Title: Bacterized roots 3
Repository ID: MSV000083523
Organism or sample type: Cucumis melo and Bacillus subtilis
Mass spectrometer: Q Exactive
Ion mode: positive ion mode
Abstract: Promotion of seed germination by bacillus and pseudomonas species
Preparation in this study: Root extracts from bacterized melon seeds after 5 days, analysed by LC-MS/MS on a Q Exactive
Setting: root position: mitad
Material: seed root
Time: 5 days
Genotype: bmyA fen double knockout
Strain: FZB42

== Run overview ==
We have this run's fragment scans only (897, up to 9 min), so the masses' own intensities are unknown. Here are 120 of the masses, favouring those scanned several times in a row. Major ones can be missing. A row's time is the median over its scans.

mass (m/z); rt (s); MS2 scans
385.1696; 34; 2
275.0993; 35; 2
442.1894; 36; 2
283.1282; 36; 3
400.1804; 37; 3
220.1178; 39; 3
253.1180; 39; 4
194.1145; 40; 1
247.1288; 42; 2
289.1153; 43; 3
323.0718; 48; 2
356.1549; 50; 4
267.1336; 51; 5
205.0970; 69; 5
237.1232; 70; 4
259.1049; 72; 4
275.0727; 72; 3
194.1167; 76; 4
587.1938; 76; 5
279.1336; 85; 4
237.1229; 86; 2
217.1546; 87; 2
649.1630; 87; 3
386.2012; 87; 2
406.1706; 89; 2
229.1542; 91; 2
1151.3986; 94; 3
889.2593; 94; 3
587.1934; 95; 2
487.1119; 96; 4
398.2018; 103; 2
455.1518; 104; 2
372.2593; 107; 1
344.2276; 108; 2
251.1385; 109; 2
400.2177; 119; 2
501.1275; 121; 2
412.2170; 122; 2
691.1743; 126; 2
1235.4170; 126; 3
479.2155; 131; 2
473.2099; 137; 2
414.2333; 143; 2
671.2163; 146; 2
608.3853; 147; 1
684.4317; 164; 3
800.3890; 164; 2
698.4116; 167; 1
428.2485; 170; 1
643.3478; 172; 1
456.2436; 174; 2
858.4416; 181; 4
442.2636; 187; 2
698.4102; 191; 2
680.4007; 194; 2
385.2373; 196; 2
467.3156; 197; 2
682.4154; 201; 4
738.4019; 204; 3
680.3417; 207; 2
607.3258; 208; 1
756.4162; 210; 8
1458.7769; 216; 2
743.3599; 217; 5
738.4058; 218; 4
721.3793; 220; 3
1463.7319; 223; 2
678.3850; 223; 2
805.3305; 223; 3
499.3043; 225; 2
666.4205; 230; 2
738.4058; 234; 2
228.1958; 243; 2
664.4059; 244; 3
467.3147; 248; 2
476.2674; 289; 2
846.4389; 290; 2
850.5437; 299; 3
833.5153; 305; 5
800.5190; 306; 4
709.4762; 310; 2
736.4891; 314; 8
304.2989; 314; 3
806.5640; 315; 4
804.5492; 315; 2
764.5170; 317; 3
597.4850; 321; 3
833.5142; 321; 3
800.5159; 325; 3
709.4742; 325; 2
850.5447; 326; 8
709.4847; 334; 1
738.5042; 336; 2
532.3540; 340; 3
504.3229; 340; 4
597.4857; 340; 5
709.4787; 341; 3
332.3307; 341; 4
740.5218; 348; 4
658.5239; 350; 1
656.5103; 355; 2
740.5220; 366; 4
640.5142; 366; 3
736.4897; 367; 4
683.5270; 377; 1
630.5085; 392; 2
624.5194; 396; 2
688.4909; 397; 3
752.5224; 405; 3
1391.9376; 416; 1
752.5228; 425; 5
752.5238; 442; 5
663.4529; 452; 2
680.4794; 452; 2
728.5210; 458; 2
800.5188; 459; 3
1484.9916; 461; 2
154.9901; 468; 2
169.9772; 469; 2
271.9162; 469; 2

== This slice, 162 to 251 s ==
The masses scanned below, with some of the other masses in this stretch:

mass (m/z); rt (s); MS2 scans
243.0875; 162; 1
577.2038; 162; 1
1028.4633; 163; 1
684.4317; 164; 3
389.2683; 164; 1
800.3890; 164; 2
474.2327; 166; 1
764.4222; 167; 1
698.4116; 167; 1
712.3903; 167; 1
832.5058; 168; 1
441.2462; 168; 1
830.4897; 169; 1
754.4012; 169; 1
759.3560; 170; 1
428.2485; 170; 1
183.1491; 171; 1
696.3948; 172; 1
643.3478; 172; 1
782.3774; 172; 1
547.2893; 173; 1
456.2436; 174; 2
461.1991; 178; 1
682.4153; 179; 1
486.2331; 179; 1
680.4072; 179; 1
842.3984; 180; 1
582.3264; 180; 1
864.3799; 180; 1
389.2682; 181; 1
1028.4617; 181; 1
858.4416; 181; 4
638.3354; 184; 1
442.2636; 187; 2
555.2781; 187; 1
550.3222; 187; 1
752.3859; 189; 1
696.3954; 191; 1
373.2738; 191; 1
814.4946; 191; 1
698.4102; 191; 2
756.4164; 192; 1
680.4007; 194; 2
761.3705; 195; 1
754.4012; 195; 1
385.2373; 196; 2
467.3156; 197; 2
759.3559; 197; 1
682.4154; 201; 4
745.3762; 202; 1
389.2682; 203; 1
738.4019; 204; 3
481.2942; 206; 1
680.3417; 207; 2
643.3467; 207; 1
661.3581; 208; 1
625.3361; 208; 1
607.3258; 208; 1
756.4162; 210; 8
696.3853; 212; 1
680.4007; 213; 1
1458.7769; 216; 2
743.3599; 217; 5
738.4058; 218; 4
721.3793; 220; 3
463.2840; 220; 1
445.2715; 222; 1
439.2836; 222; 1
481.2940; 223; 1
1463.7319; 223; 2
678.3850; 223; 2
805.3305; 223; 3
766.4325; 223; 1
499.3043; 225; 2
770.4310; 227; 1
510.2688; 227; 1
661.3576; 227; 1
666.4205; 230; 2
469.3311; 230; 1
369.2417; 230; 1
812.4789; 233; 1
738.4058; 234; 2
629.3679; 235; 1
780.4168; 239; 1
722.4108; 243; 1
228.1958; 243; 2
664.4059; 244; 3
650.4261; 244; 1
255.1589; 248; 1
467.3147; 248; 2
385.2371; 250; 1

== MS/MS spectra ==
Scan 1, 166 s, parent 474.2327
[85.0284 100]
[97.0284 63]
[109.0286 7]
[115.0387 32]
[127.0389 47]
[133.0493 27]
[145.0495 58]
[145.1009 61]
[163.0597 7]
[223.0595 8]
Likely formula C22H32O10 ([M+NH4]+, ion C22H36NO10+).
Peak formulas, by exact mass: 85.0284: C4H5O2+; 97.0284: C5H5O2+; 109.0286: C6H5O2+; 115.0387: C5H7O3+; 127.0389: C6H7O3+; 133.0493: C5H9O4+; 145.0495: C6H9O4+; 145.1009: C11H13+; 163.0597: C6H11O5+; 223.0595: C11H11O5+

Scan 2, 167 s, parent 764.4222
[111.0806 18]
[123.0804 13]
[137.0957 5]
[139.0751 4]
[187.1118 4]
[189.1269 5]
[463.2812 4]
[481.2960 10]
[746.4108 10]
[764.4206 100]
Precursor loses H2O to 746.4108. Small ions: 123.0804 C8H11O+, 111.0806 C7H11O+.

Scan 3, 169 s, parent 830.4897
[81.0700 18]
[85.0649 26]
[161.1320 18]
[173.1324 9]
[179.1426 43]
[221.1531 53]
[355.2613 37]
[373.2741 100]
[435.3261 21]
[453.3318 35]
Small ions: 173.1324 C13H17+, 161.1320 C12H17+, 85.0649 C5H9O+, 81.0700 C6H9+.

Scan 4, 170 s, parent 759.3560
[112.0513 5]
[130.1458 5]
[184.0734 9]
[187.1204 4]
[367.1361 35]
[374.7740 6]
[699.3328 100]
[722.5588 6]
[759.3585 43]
Ion formula probably C38H56NaO14+.
Peak formulas, by exact mass: 699.3328: C36H52NaO12+ (loss of C2H4O2); 759.3585: C38H56NaO14+ (precursor)

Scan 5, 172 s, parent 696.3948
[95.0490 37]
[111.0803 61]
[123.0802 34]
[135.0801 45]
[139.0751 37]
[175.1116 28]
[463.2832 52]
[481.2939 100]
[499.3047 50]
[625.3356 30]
Likely formula C36H54O12 ([M+NH4]+, ion C36H58NO12+).
Peak formulas, by exact mass: 95.0490: C6H7O+; 111.0803: C7H11O+; 123.0802: C8H11O+; 135.0801: C9H11O+; 139.0751: C8H11O2+; 175.1116: C12H15O+; 499.3047: C30H43O6+; 625.3356: C36H49O9+
Ranked candidates for C36H54O12 [M+NH4]+: arvenin III, CC(C)(O)C=CC(=O)C(C)(O)C1C(O)CC2(C)C3CC=C4C(CC(OC5OC(CO)C(O)C(O)C5O)C(=O)C4(C)C)C3(C)C(=O)CC12C 0.12; not listed 0.88

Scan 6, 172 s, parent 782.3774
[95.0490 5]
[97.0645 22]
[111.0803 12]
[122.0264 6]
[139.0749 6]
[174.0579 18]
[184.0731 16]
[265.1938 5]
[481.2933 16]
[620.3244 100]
Likely formula C39H59NO13S ([M+H]+, ion C39H60NO13S+). A better scan would help confirm this.
Peak formulas, by exact mass: 95.0490: C6H7O+; 97.0645: C6H9O+; 111.0803: C7H11O+; 122.0264: C3H8NO2S+; 139.0749: C8H11O2+; 174.0579: C7H12NO2S+; 265.1938: C20H25+; 481.2933: C30H41O5+; 620.3244: C33H50NO8S+

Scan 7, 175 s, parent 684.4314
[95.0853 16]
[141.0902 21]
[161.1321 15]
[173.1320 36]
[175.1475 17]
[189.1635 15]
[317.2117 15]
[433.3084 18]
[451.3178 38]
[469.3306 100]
Likely formula C36H58O11 ([M+NH4]+, ion C36H62NO11+).
Peak formulas, by exact mass: 95.0853: C7H11+; 141.0902: C8H13O2+; 161.1321: C12H17+; 173.1320: C13H17+; 175.1475: C13H19+; 189.1635: C14H21+; 317.2117: C20H29O3+

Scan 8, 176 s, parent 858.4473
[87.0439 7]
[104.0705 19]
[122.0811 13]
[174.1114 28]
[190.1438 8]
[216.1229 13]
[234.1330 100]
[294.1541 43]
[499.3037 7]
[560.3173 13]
Ion formula C42H68NO17+; adduct and structure open. Likely class: Steroids and steroid derivatives.
Peak formulas, by exact mass: 87.0439: C4H7O2+; 104.0705: C4H10NO2+; 122.0811: C4H12NO3+; 174.1114: C8H16NO3+; 190.1438: C9H20NO3+; 216.1229: C10H18NO4+; 234.1330: C10H20NO5+; 294.1541: C12H24NO7+; 499.3037: C30H43O6+; 560.3173: C28H48O11+•

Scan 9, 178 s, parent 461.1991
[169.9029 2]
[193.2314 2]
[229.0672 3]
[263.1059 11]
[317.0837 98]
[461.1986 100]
Likely formula C19H34O11 ([M+Na]+, ion C19H34NaO11+). Another ion of the same compound would help confirm this.
Peak formulas, by exact mass: 317.0837: C11H18NaO9+; 461.1986: C19H34NaO11+ (precursor)

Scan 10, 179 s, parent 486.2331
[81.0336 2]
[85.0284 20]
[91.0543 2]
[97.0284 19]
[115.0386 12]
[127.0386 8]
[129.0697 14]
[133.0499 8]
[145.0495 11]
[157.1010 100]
Likely formula C23H32O10 ([M+NH4]+, ion C23H36NO10+). Likely class: Fatty Acyls.
Peak formulas, by exact mass: 85.0284: C4H5O2+; 97.0284: C5H5O2+; 115.0386: C5H7O3+; 127.0386: C6H7O3+; 129.0697: C10H9+; 133.0499: C5H9O4+; 145.0495: C6H9O4+; 157.1010: C12H13+

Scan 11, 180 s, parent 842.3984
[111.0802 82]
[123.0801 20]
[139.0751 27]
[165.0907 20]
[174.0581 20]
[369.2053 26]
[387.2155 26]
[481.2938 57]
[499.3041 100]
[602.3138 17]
Ion formula probably C41H64NO15S+.
Peak formulas, by exact mass: 111.0802: C7H11O+; 123.0801: C8H11O+; 139.0751: C8H11O2+; 165.0907: C10H13O2+; 174.0581: C7H12NO2S+; 369.2053: C23H29O4+; 481.2938: C30H41O5+; 499.3041: C30H43O6+

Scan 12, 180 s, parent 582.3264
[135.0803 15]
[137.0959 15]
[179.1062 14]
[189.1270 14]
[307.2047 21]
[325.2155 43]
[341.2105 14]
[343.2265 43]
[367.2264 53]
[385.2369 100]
Tentatively CC(=O)C1C(O)CC2(C)C3CC=C4C(CC(OC5OC(CO)C(O)C(O)C5O)C(=O)C4(C)C)C3(C)C(=O)CC12C or a related isomer (C30H44O10, [M+NH4]+).
Peak formulas, by exact mass: 135.0803: C9H11O+; 137.0959: C9H13O+; 179.1062: C11H15O2+; 189.1270: C13H17O+; 307.2047: C22H27O+; 325.2155: C22H29O2+; 341.2105: C22H29O3+; 343.2265: C22H31O3+; 385.2369: C24H33O4+
Ranked candidates for C30H44O10 [M+NH4]+: CC(=O)C1C(O)CC2(C)C3CC=C4C(CC(OC5OC(CO)C(O)C(O)C5O)C(=O)C4(C)C)C3(C)C(=O)CC12C 0.39; not listed 0.61

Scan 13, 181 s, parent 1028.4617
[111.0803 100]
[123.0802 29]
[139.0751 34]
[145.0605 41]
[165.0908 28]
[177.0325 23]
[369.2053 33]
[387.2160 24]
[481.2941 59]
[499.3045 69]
Likely formula C48H73N3O19S ([M+H]+, ion C48H74N3O19S+). Likely class: Steroids and steroid derivatives.
Peak formulas, by exact mass: 111.0803: C7H11O+; 123.0802: C8H11O+; 139.0751: C8H11O2+; 145.0605: C5H9N2O3+; 165.0908: C10H13O2+

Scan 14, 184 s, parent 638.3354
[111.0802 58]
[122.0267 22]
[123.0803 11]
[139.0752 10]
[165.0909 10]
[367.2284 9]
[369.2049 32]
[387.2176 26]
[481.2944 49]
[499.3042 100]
Likely formula C33H51NO9S ([M+H]+, ion C33H52NO9S+).
Peak formulas, by exact mass: 111.0802: C7H11O+; 122.0267: C3H8NO2S+; 123.0803: C8H11O+; 139.0752: C8H11O2+; 165.0909: C10H13O2+; 367.2284: C21H35O3S+; 369.2049: C23H29O4+; 481.2944: C30H41O5+; 499.3042: C30H43O6+
Ranked candidates for C33H51NO9S [M+H]+: CC1(C)C(=O)C(O)CC2C1=CCC1C2(C)C(=O)CC2(C)C(C(C)(O)C(=O)CC(SCC(N)C(=O)O)C(C)(C)O)C(O)CC12C (in silico) 0.14; not listed 0.86

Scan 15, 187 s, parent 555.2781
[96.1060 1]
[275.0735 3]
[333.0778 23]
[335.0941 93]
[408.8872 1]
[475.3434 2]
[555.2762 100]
Likely formula C26H44O11 ([M+Na]+, ion C26H44NaO11+).
Peak formulas, by exact mass: 333.0778: C11H18NaO10+; 335.0941: C11H20NaO10+; 555.2762: C26H44NaO11+ (precursor)

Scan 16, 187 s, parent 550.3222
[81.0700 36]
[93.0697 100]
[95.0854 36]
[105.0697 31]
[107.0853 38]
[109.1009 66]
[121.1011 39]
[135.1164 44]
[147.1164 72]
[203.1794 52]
Elutes with scan 15, and together they fit one molecule, C26H44O11, as [M+Na]+ there and [M+NH4]+ here. The ion is then C26H48NO11+.
Peak formulas, by exact mass: 81.0700: C6H9+; 93.0697: C7H9+; 95.0854: C7H11+; 105.0697: C8H9+; 107.0853: C8H11+; 109.1009: C8H13+; 121.1011: C9H13+; 135.1164: C10H15+; 147.1164: C11H15+; 203.1794: C15H23+

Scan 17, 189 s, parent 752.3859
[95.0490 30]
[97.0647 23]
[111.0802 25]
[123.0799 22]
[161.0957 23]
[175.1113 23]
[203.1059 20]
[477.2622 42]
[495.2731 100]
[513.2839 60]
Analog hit: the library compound | CC(=O)OC(C)(C)C=CC(=O)C(C)(O)C1C(O)CC2(C)C3CC=C4C(C=C(OC5OC(CO)C(O)C(O)C5O)C(=O)C4(C)C)C3(C)C(=O)CC12C | [M+NH4]+ | delta +15.9949 | +O. Likely C38H54O14, observed as [M+NH4]+. The formula is firmer than the structure.
Peak formulas, by exact mass: 95.0490: C6H7O+; 97.0647: C6H9O+; 111.0802: C7H11O+; 123.0799: C8H11O+; 161.0957: C11H13O+; 175.1113: C12H15O+; 203.1059: C13H15O2+; 495.2731: C30H39O6+; 513.2839: C30H41O7+

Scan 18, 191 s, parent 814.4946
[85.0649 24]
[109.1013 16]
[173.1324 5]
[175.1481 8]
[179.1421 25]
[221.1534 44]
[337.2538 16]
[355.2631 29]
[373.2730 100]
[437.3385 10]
Likely formula C42H68O14 ([M+NH4]+, ion C42H72NO14+). Another ion of the same compound would help confirm this.
Peak formulas, by exact mass: 85.0649: C5H9O+; 109.1013: C8H13+; 173.1324: C13H17+; 175.1481: C13H19+; 179.1421: C12H19O+; 221.1534: C14H21O2+; 337.2538: C24H33O+; 355.2631: C24H35O2+; 373.2730: C24H37O3+; 437.3385: C30H45O2+

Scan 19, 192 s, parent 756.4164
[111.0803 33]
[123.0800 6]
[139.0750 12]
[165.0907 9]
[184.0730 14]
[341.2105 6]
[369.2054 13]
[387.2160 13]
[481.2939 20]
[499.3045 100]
Likely formula C38H58O14 ([M+NH4]+, ion C38H62NO14+).
Peak formulas, by exact mass: 111.0803: C7H11O+; 123.0800: C8H11O+; 139.0750: C8H11O2+; 165.0907: C10H13O2+; 341.2105: C22H29O3+; 369.2054: C23H29O4+; 387.2160: C23H31O5+; 499.3045: C30H43O6+
Ranked candidates for C38H58O14 [M+NH4]+: CC(=O)OC(C)(C)C=CC(=O)C(C)(O)C1C(O)CC2(C)C3C(O)C=C4C(CC(OC5OC(CO)C(O)C(O)C5O)C(O)C4(C)C)C3(C)C(=O)CC12C (in silico) 0.10; not listed 0.90

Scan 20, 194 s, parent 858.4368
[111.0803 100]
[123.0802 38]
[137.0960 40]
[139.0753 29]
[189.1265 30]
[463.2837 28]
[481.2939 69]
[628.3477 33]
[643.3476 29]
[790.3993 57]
Small ions: 137.0960 C9H13O+.

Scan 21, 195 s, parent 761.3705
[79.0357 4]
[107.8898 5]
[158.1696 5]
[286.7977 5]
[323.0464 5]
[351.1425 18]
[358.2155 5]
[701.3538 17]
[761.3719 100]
Appears at about the same time as scan 19, and together they fit one molecule, C38H58O14, as [M+NH4]+ there and [M+Na]+ here. That would make the ion C38H58NaO14+.
Peak formulas, by exact mass: 701.3538: C38H53O12+; 761.3719: C38H58NaO14+ (precursor)

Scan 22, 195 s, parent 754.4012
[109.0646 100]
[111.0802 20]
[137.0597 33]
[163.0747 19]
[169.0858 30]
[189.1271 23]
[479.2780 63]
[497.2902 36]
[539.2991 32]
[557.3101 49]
Likely formula C38H56O14 ([M+NH4]+, ion C38H60NO14+).
Peak formulas, by exact mass: 109.0646: C7H9O+; 111.0802: C7H11O+; 137.0597: C8H9O2+; 163.0747: C10H11O2+; 169.0858: C9H13O3+; 189.1271: C13H17O+; 497.2902: C30H41O6+; 557.3101: C32H45O8+

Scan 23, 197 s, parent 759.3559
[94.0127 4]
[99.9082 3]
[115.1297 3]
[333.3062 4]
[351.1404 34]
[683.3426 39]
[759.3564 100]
Elutes with scan 22, and the two masses fit one molecule, C38H56O14, as [M+NH4]+ there and [M+Na]+ here. The ion is then C38H56NaO14+.
Peak formulas, by exact mass: 351.1404: C16H24NaO7+; 759.3564: C38H56NaO14+ (precursor)
Ranked candidates for C38H56O14 [M+Na]+: CC(=O)OC(C)(C)C=CC(=O)C(C)(O)C1C(O)CC2(C)C3CC=C4C(CC(OC5OC(CO)C(O)C(O)C5O)C(=O)C4(C)C)C3(CO)C(=O)CC12C 0.09; CC(C)(C=CC(=O)C(C)(O)C1C(O)CC2(C)C3CC=C4C(CC(OC5OC(CO)C(O)C(O)C5O)C(=O)C4(C)C)C3(C)C(=O)CC12C)OC(=O)CO (in silico) 0.07; CC(C)(O)C=CC(=O)C(C)(O)C1C(OC(=O)CO)CC2(C)C3CC=C4C(CC(OC5OC(CO)C(O)C(O)C5O)C(=O)C4(C)C)C3(C)C(=O)CC12C (in silico) 0.04; not listed 0.80

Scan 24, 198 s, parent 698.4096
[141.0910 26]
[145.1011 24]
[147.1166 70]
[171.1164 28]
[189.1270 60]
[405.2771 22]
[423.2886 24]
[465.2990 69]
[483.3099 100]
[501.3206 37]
Ion formula C36H60NO12+; adduct and structure open.
Peak formulas, by exact mass: 141.0910: C8H13O2+; 145.1011: C11H13+; 147.1166: C11H15+; 171.1164: C13H15+; 189.1270: C13H17O+; 501.3206: C30H45O6+

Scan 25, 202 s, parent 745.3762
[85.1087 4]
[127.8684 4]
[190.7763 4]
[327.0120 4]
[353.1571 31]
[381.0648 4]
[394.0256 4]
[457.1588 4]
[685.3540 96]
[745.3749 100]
Tentatively CC(=O)OC(C)(C)C=CC(=O)C(C)(O)C1C(O)CC2(C)C3CC=C4C(CC(OC5OC(CO)C(O)C(O)C5O)C(O)C4(C)C)C3(C)C(=O)CC12C or a related isomer (C38H58O13, [M+Na]+). Likely class: Steroids and steroid derivatives.
Peak formulas, by exact mass: 685.3540: C36H54NaO11+ (loss of C2H4O2); 745.3749: C38H58NaO13+ (precursor)
Ranked candidates for C38H58O13 [M+Na]+: CC(=O)OC(C)(C)C=CC(=O)C(C)(O)C1C(O)CC2(C)C3CC=C4C(CC(OC5OC(CO)C(O)C(O)C5O)C(O)C4(C)C)C3(C)C(=O)CC12C 0.16; not listed 0.84

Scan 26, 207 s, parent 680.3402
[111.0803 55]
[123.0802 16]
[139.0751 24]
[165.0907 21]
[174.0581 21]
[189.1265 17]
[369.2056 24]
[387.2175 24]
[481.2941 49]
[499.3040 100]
Ranked ion formulas (unconfirmed): C31H55NO13P+, score 0.16.

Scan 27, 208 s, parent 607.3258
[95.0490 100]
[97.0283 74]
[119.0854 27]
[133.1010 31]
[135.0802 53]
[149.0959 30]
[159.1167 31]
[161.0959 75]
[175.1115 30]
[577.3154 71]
Ion formula probably C36H47O8+. Another ion of the same compound would help confirm this.
Peak formulas, by exact mass: 95.0490: C6H7O+; 97.0283: C5H5O2+; 119.0854: C9H11+; 133.1010: C10H13+; 135.0802: C9H11O+; 149.0959: C10H13O+; 159.1167: C12H15+; 161.0959: C11H13O+; 175.1115: C12H15O+; 577.3154: C35H45O7+ (loss of CH2O)

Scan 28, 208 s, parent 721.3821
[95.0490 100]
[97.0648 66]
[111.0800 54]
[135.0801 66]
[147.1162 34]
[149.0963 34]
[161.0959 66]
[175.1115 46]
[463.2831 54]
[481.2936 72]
[M+H]+ of C38H56O13. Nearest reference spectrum Cucurbitacin B 2-O-beta-D-glucoside, CC(=O)OC(C)(C)C=CC(=O)C(C)(O)C1C(O)CC2(C)C3CC=C4C(CC(OC5OC(CO)C(O)C(O)C5O)C(=O)C4(C)C)C3(C)C(=O)CC12C; the fit is partial, so an isomer is as likely.
Peak formulas, by exact mass: 95.0490: C6H7O+; 97.0648: C6H9O+; 111.0800: C7H11O+; 135.0801: C9H11O+; 147.1162: C11H15+; 149.0963: C10H13O+; 161.0959: C11H13O+; 175.1115: C12H15O+; 463.2831: C30H39O4+; 481.2936: C30H41O5+

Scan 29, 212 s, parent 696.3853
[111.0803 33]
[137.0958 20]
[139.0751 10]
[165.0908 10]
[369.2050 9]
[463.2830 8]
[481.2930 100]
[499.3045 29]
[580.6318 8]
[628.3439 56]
Ranked ion formulas (unconfirmed): C36H59NO10P+, score 0.11.

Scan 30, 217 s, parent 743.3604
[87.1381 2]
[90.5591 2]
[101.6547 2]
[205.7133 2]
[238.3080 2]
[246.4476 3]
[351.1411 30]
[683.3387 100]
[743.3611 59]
Appears at about the same time as scan 28, and together they fit one molecule, C38H56O13, as [M+H]+ there and [M+Na]+ here. [M+Na]+ of C38H56O13; probably Cucurbitacin B 2-O-beta-D-glucoside, CC(=O)OC(C)(C)C=CC(=O)C(C)(O)C1C(O)CC2(C)C3CC=C4C(CC(OC5OC(CO)C(O)C(O)C5O)C(=O)C4(C)C)C3(C)C(=O)CC12C or a near isomer. Likely class: Steroids and steroid derivatives.
Peak formulas, by exact mass: 351.1411: C16H24NaO7+; 683.3387: C36H52NaO11+ (loss of C2H4O2); 743.3611: C38H56NaO13+ (precursor)
Ranked candidates for C38H56O13 [M+Na]+: Cucurbitacin B 2-O-beta-D-glucoside, CC(=O)OC(C)(C)C=CC(=O)C(C)(O)C1C(O)CC2(C)C3CC=C4C(CC(OC5OC(CO)C(O)C(O)C5O)C(=O)C4(C)C)C3(C)C(=O)CC12C 0.49; CC(=O)OC(C)(C)C=CC(=O)C(C)(O)C1C(OC2OC(CO)C(O)C(O)C2O)CC2(C)C3CC=C4C(CC(O)C(=O)C4(C)C)C3(C)C(=O)CC12C 0.05; CC(=O)OC(C)(C)C=CC(=O)C(C)(O)C1C(O)CC2(C)C3CC=C4C(CC5OC6OC(CO)C(O)C(O)C6OC5(O)C4(C)C)C3(C)C(=O)CC12C 0.05; not listed 0.41

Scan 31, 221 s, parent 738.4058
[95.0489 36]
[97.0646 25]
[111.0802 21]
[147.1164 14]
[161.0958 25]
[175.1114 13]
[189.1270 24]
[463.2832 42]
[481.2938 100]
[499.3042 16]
Comes out with scan 30, and the two masses fit one molecule, C38H56O13, as [M+Na]+ there and [M+NH4]+ here. Cucurbitacin B 2-O-beta-D-glucoside, C38H56O13, [M+NH4]+, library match (level 2). SMILES CC(=O)OC(C)(C)C=CC(=O)C(C)(O)C1C(O)CC2(C)C3CC=C4C(CC(OC5OC(CO)C(O)C(O)C5O)C(=O)C4(C)C)C3(C)C(=O)CC12C No standard was run, so an isomer is possible.
Peak formulas, by exact mass: 95.0489: C6H7O+; 97.0646: C6H9O+; 111.0802: C7H11O+; 147.1164: C11H15+; 161.0958: C11H13O+; 175.1114: C12H15O+; 189.1270: C13H17O+; 481.2938: C30H41O5+

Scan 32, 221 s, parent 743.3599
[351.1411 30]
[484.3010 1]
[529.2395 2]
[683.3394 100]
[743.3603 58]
This mass peaks at the same time as that of scan 28, and together they fit one molecule, C38H56O13, as [M+H]+ there and [M+Na]+ here. [M+Na]+ of C38H56O13; probably Cucurbitacin B 2-O-beta-D-glucoside, CC(=O)OC(C)(C)C=CC(=O)C(C)(O)C1C(O)CC2(C)C3CC=C4C(CC(OC5OC(CO)C(O)C(O)C5O)C(=O)C4(C)C)C3(C)C(=O)CC12C or a near isomer.
Peak formulas, by exact mass: 351.1411: C16H24NaO7+; 683.3394: C36H52NaO11+ (loss of C2H4O2); 743.3603: C38H56NaO13+ (precursor)
Ranked candidates for C38H56O13 [M+Na]+: Cucurbitacin B 2-O-beta-D-glucoside, CC(=O)OC(C)(C)C=CC(=O)C(C)(O)C1C(O)CC2(C)C3CC=C4C(CC(OC5OC(CO)C(O)C(O)C5O)C(=O)C4(C)C)C3(C)C(=O)CC12C 0.49; CC(=O)OC(C)(C)C=CC(=O)C(C)(O)C1C(OC2OC(CO)C(O)C(O)C2O)CC2(C)C3CC=C4C(CC(O)C(=O)C4(C)C)C3(C)C(=O)CC12C 0.05; CC(=O)OC(C)(C)C=CC(=O)C(C)(O)C1C(O)CC2(C)C3CC=C4C(CC5OC6OC(CO)C(O)C(O)C6OC5(O)C4(C)C)C3(C)C(=O)CC12C 0.05; not listed 0.41

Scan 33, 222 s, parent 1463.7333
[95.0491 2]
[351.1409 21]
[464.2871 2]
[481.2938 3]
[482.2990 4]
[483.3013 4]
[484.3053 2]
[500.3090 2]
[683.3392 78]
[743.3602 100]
This mass peaks at the same time as that of scan 28, and the two masses fit one molecule, C38H56O13, as [M+H]+ there and [2M+Na]+ here. That would make the ion C76H112NaO26+.

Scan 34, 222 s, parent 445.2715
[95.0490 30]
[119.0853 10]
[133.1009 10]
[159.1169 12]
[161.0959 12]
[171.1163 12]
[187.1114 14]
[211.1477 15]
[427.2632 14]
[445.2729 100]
Ion formula probably C30H37O3+. A better scan would help confirm this.
Peak formulas, by exact mass: 95.0490: C6H7O+; 119.0853: C9H11+; 133.1009: C10H13+; 159.1169: C12H15+; 161.0959: C11H13O+; 171.1163: C13H15+; 187.1114: C13H15O+; 211.1477: C16H19+; 427.2632: C30H35O2+ (loss of H2O); 445.2729: C30H37O3+ (precursor)

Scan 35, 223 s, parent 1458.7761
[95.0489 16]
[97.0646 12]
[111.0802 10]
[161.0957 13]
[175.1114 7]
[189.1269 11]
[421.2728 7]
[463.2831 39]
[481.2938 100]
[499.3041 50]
Tentatively Cucurbitacin B 2-O-beta-D-glucoside, CC(=O)OC(C)(C)C=CC(=O)C(C)(O)C1C(O)CC2(C)C3CC=C4C(CC(OC5OC(CO)C(O)C(O)C5O)C(=O)C4(C)C)C3(C)C(=O)CC12C or a related isomer (C38H56O13, [2M+NH4]+). Another ion of the same compound would help confirm this.
Peak formulas, by exact mass: 95.0489: C6H7O+; 97.0646: C6H9O+; 111.0802: C7H11O+; 161.0957: C11H13O+; 175.1114: C12H15O+; 189.1269: C13H17O+; 421.2728: C28H37O3+; 463.2831: C30H39O4+; 481.2938: C30H41O5+; 499.3041: C30H43O6+

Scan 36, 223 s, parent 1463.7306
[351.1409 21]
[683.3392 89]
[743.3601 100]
This mass peaks at the same time as that of scan 28, and the two masses fit one molecule, C38H56O13, as [M+H]+ there and [2M+Na]+ here. So this ion is probably C76H112NaO26+.

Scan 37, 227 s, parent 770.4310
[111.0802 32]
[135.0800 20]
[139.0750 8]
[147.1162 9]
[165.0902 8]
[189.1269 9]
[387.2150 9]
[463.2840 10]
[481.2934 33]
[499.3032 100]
Likely formula C39H60O14 ([M+NH4]+, ion C39H64NO14+). Likely class: Steroids and steroid derivatives.
Peak formulas, by exact mass: 111.0802: C7H11O+; 135.0800: C9H11O+; 139.0750: C8H11O2+; 147.1162: C11H15+; 165.0902: C10H13O2+; 189.1269: C13H17O+; 387.2150: C23H31O5+; 499.3032: C30H43O6+

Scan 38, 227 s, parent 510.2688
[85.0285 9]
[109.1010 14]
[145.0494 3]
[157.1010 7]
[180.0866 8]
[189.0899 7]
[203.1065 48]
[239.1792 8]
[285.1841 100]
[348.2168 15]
Likely formula C26H36O9 ([M+NH4]+, ion C26H40NO9+).
Peak formulas, by exact mass: 85.0285: C4H5O2+; 109.1010: C8H13+; 157.1010: C12H13+; 180.0866: C6H14NO5+; 189.0899: C12H13O2+; 203.1065: C13H15O2+; 239.1792: C18H23+; 285.1841: C19H25O2+; 348.2168: C20H30NO4+
Ranked candidates for C26H36O9 [M+NH4]+: CC(C(=O)O)c1ccc2c(c1)CCC1C(C)(C(=O)OC3OC(CO)C(O)C(O)C3O)CCCC21C (in silico) 0.19; not listed 0.81

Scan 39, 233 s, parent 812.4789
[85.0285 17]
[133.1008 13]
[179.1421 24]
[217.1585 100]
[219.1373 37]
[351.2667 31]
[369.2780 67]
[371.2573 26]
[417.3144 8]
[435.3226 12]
Likely formula C42H66O14 ([M+NH4]+, ion C42H70NO14+).
Peak formulas, by exact mass: 85.0285: C4H5O2+; 133.1008: C10H13+; 179.1421: C12H19O+; 217.1585: C15H21O+; 219.1373: C14H19O2+; 351.2667: C25H35O+; 369.2780: C25H37O2+; 371.2573: C24H35O3+; 417.3144: C30H41O+; 435.3226: C30H43O2+

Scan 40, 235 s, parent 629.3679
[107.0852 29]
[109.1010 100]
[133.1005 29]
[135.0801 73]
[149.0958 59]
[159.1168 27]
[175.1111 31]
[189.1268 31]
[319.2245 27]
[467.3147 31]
Ion formula probably C36H53O9+.
Peak formulas, by exact mass: 107.0852: C8H11+; 109.1010: C8H13+; 133.1005: C10H13+; 135.0801: C9H11O+; 149.0958: C10H13O+; 159.1168: C12H15+; 175.1111: C12H15O+; 189.1268: C13H17O+; 319.2245: C20H31O3+; 467.3147: C30H43O4+

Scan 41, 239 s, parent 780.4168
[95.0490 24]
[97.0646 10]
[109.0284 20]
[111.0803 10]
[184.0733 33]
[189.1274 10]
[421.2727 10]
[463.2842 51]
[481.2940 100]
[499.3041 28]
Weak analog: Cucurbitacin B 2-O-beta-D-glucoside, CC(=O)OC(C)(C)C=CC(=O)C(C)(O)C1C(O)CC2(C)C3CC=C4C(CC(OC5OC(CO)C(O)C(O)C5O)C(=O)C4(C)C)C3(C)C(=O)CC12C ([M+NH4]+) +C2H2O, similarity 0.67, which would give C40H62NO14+. Small ions: 109.0284 C6H5O2+.

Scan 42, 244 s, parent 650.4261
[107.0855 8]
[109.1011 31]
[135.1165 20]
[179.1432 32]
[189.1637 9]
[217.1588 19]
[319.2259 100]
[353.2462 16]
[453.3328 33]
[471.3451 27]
Likely formula C36H56O9 ([M+NH4]+, ion C36H60NO9+).
Peak formulas, by exact mass: 107.0855: C8H11+; 109.1011: C8H13+; 135.1165: C10H15+; 179.1432: C12H19O+; 189.1637: C14H21+; 217.1588: C15H21O+; 319.2259: C20H31O3+; 353.2462: C24H33O2+; 471.3451: C30H47O4+
Ranked candidates for C36H56O9 [M+NH4]+: CC(C)=CC1CC(C)(O)C2C(CC3(C)C4CC=C5C(CCC(OC6OC(CO)C(O)C(O)C6O)C5(C)C)C4(C)C(=O)CC23C)O1 (in silico) 0.14; not listed 0.86

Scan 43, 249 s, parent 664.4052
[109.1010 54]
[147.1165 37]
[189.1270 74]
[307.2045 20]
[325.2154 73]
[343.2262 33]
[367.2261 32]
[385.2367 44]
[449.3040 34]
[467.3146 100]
Likely formula C36H54O10 ([M+NH4]+, ion C36H58NO10+). Likely class: Steroids and steroid derivatives.
Peak formulas, by exact mass: 109.1010: C8H13+; 147.1165: C11H15+; 189.1270: C13H17O+; 307.2045: C22H27O+; 325.2154: C22H29O2+; 343.2262: C22H31O3+; 367.2261: C24H31O3+; 385.2367: C24H33O4+; 467.3146: C30H43O4+
Ranked candidates for C36H54O10 [M+NH4]+: CC(C)=CC1CC(C)(O)C2C(CC3(C)C4CC=C5C(CC(OC6OC(CO)C(O)C(O)C6O)C(=O)C5(C)C)C4(C)C(=O)CC23C)O1 (in silico) 0.12; not listed 0.88

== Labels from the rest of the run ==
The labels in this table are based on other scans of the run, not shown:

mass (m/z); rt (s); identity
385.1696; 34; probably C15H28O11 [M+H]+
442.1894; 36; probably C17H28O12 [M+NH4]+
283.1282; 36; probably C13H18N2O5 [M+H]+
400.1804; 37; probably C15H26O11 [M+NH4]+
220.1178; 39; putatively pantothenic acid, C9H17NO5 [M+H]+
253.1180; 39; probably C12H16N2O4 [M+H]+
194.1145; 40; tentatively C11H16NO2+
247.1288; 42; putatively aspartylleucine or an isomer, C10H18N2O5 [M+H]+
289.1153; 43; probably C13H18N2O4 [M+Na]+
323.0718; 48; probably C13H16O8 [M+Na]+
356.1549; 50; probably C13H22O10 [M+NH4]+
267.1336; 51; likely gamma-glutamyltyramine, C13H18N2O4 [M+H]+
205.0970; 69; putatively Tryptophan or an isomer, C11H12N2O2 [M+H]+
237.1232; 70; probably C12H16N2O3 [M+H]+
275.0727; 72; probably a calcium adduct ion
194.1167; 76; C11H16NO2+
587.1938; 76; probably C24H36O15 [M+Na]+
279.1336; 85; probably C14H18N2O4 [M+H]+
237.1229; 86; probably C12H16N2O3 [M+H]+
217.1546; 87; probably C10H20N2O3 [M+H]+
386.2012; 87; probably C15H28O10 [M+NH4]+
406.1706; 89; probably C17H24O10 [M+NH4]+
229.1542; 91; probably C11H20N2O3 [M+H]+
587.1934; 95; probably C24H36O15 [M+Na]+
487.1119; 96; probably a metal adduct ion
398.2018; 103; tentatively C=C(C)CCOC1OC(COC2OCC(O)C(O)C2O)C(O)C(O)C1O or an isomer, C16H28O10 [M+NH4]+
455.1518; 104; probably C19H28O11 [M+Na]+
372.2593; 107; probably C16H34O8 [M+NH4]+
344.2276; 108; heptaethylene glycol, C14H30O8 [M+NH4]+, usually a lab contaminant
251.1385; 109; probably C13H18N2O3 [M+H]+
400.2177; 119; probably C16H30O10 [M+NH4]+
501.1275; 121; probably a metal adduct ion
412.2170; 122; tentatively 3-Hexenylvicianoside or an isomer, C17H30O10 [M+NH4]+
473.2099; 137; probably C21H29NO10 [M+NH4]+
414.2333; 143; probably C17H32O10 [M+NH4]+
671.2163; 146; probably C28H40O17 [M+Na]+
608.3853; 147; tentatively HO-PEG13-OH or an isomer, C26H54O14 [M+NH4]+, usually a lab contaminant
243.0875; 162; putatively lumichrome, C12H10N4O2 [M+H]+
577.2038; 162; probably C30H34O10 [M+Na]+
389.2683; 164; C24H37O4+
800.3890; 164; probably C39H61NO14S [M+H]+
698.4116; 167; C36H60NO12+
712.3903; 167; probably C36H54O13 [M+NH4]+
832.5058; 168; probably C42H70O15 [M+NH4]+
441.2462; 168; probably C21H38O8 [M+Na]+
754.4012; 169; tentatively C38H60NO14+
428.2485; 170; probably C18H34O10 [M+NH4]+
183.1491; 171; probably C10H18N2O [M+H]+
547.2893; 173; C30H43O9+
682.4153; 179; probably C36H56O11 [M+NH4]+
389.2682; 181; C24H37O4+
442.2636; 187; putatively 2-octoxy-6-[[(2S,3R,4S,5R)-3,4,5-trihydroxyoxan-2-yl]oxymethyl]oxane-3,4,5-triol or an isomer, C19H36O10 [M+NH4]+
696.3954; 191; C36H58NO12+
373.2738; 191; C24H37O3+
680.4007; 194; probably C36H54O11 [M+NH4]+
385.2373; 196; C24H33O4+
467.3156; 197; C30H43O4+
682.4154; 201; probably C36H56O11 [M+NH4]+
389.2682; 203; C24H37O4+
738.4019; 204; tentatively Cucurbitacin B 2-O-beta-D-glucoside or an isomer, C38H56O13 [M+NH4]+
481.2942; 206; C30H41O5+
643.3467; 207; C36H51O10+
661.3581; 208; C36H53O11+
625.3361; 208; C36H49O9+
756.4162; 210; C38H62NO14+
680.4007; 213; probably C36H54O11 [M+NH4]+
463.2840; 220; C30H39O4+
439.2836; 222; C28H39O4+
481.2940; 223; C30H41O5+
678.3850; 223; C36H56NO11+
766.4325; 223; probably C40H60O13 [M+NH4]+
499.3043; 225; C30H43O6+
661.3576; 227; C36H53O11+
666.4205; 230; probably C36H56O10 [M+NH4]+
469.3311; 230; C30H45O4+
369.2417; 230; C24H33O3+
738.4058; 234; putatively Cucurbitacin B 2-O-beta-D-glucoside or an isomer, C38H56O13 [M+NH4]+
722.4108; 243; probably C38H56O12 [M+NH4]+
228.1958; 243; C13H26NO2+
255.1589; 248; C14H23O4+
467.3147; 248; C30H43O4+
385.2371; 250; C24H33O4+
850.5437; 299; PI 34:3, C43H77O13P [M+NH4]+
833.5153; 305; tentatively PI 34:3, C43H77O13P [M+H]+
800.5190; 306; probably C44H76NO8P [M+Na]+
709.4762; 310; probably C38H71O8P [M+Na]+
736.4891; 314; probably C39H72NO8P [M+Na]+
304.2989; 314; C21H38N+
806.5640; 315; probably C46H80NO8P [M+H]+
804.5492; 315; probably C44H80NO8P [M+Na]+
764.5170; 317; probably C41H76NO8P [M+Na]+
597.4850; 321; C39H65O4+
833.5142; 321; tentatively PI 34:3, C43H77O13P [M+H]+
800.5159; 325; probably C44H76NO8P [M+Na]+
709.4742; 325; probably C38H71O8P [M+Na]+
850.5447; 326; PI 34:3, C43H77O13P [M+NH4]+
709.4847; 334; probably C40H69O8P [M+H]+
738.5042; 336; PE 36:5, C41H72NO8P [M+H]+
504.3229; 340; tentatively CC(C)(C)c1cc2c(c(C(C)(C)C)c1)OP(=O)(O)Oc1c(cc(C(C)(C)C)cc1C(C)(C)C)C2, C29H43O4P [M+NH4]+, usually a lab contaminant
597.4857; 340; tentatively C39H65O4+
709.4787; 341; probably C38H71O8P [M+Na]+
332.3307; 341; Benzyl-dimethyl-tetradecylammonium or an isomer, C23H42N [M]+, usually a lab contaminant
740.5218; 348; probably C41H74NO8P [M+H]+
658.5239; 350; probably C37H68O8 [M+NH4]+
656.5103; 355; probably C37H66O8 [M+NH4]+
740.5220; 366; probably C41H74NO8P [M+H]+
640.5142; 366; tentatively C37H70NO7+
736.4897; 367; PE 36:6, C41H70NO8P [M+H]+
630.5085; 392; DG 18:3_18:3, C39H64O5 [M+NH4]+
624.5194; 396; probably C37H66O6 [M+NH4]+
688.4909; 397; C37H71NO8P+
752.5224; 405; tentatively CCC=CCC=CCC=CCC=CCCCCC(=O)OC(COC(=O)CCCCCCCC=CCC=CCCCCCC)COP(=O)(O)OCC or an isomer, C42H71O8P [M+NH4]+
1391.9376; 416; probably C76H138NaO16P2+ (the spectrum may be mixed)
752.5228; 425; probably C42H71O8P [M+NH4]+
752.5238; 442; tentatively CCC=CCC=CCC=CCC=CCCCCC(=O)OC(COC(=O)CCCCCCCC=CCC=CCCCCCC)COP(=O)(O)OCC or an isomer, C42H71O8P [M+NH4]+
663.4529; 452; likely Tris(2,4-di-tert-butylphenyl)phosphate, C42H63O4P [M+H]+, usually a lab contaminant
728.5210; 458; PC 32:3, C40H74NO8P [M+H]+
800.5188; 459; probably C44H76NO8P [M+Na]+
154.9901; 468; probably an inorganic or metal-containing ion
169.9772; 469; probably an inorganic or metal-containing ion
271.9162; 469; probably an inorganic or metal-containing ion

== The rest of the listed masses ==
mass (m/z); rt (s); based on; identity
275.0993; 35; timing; probably [M+Na]+ of the molecule that gives 253.1180 (C12H16N2O4)
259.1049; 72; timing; probably [M+Na]+ of the molecule that gives 237.1232 (C12H16N2O3)
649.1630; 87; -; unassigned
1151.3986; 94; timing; probably [2M+Na]+ of the molecule that gives 587.1934 (C24H36O15)
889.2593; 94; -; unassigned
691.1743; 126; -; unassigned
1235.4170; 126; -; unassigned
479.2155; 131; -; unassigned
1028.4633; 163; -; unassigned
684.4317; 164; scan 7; probably C36H58O11 [M+NH4]+
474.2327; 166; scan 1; probably C22H32O10 [M+NH4]+
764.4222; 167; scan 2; unassigned
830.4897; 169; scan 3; unassigned
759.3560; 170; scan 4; tentatively C38H56NaO14+
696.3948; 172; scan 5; probably C36H54O12 [M+NH4]+
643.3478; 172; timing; probably [M+H-2H2O]+ of the molecule that gives 696.3948 (C36H54O12)
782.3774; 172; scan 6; probably C39H59NO13S [M+H]+
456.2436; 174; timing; probably [M+NH4]+ of the molecule that gives 461.1991 (C19H34O11)
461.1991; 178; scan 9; probably C19H34O11 [M+Na]+
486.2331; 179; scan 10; probably C23H32O10 [M+NH4]+
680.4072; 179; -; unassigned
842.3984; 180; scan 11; tentatively C41H64NO15S+
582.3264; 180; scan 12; tentatively CC(=O)C1C(O)CC2(C)C3CC=C4C(CC(OC5OC(CO)C(O)C(O)C5O)C(=O)C4(C)C)C3(C)C(=O)CC12C or an isomer, C30H44O10 [M+NH4]+
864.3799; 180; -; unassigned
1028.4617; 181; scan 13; probably C48H73N3O19S [M+H]+
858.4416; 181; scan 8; C42H68NO17+
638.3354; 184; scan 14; probably C33H51NO9S [M+H]+
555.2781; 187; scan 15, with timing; probably [M+Na]+ of the molecule that gives 550.3222 (C26H44O11)
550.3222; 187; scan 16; probably C26H44O11 [M+NH4]+
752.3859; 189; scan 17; probably C38H54O14 [M+NH4]+
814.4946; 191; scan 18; probably C42H68O14 [M+NH4]+
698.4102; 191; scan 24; C36H60NO12+
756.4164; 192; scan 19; probably C38H58O14 [M+NH4]+
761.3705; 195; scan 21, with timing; probably [M+Na]+ of the molecule that gives 756.4164 (C38H58O14)
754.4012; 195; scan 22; probably C38H56O14 [M+NH4]+
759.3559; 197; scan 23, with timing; probably [M+Na]+ of the molecule that gives 754.4012 (C38H56O14)
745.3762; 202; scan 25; tentatively CC(=O)OC(C)(C)C=CC(=O)C(C)(O)C1C(O)CC2(C)C3CC=C4C(CC(OC5OC(CO)C(O)C(O)C5O)C(O)C4(C)C)C3(C)C(=O)CC12C or an isomer, C38H58O13 [M+Na]+
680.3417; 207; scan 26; unassigned
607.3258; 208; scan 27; tentatively C36H47O8+
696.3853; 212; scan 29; unassigned
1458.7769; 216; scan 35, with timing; probably [2M+NH4]+ of the molecule that gives 738.4058 (putatively Cucurbitacin B 2-O-beta-D-glucoside or an isomer)
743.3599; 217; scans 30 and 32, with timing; probably [M+Na]+ of the molecule that gives 738.4058 (putatively Cucurbitacin B 2-O-beta-D-glucoside or an isomer)
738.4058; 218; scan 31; putatively Cucurbitacin B 2-O-beta-D-glucoside or an isomer, C38H56O13 [M+NH4]+
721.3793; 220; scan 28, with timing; probably [M+H]+ of the molecule that gives 738.4058 (putatively Cucurbitacin B 2-O-beta-D-glucoside or an isomer)
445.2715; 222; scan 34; tentatively C30H37O3+
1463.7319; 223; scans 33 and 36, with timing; probably [2M+Na]+ of the molecule that gives 738.4058 (putatively Cucurbitacin B 2-O-beta-D-glucoside or an isomer)
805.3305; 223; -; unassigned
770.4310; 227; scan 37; probably C39H60O14 [M+NH4]+
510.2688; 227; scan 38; probably C26H36O9 [M+NH4]+
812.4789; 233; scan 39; probably C42H66O14 [M+NH4]+
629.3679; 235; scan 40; tentatively C36H53O9+
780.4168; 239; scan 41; unassigned
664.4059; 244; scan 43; probably C36H54O10 [M+NH4]+
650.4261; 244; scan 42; probably C36H56O9 [M+NH4]+
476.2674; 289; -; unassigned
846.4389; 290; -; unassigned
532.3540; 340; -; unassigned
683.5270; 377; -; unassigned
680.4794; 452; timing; probably [M+NH4]+ of the molecule that gives 663.4529 (likely Tris(2,4-di-tert-butylphenyl)phosphate), usually a lab contaminant
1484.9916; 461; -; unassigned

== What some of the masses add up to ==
- At 39 s, 2 masses probably come from one molecule, C12H16N2O4: 253.1180 [M+H]+ and 275.0993 [M+Na]+.
- At 70 s, 2 masses probably come from one molecule, C12H16N2O3: 237.1232 [M+H]+ and 259.1049 [M+Na]+.
- At 95 s, 2 masses probably come from one molecule, C24H36O15: 587.1934 [M+Na]+ and 1151.3986 [2M+Na]+.
- At 172 s, 2 masses probably come from one molecule, C36H54O12: 696.3948 [M+NH4]+ and 643.3478 [M+H-2H2O]+.
- At 178 s, 2 masses probably come from one molecule, C19H34O11: 461.1991 [M+Na]+ and 456.2436 [M+NH4]+.
- At 187 s, 2 masses probably come from one molecule, C26H44O11: 550.3222 [M+NH4]+ and 555.2781 [M+Na]+.
- At 192 s, 2 masses probably come from one molecule, C38H58O14: 756.4164 [M+NH4]+ and 761.3705 [M+Na]+.
- At 195 s, 2 masses probably come from one molecule, C38H56O14: 754.4012 [M+NH4]+ and 759.3559 [M+Na]+.
- At 218 s, 5 masses probably come from one molecule, putatively Cucurbitacin B 2-O-beta-D-glucoside or an isomer (C38H56O13): 738.4058 [M+NH4]+, 721.3793 [M+H]+, 743.3599 [M+Na]+, 1463.7319 [2M+Na]+ and 1458.7769 [2M+NH4]+.
- At 452 s, 2 masses probably come from one molecule, likely Tris(2,4-di-tert-butylphenyl)phosphate (C42H63O4P), usually a lab contaminant: 663.4529 [M+H]+ and 680.4794 [M+NH4]+.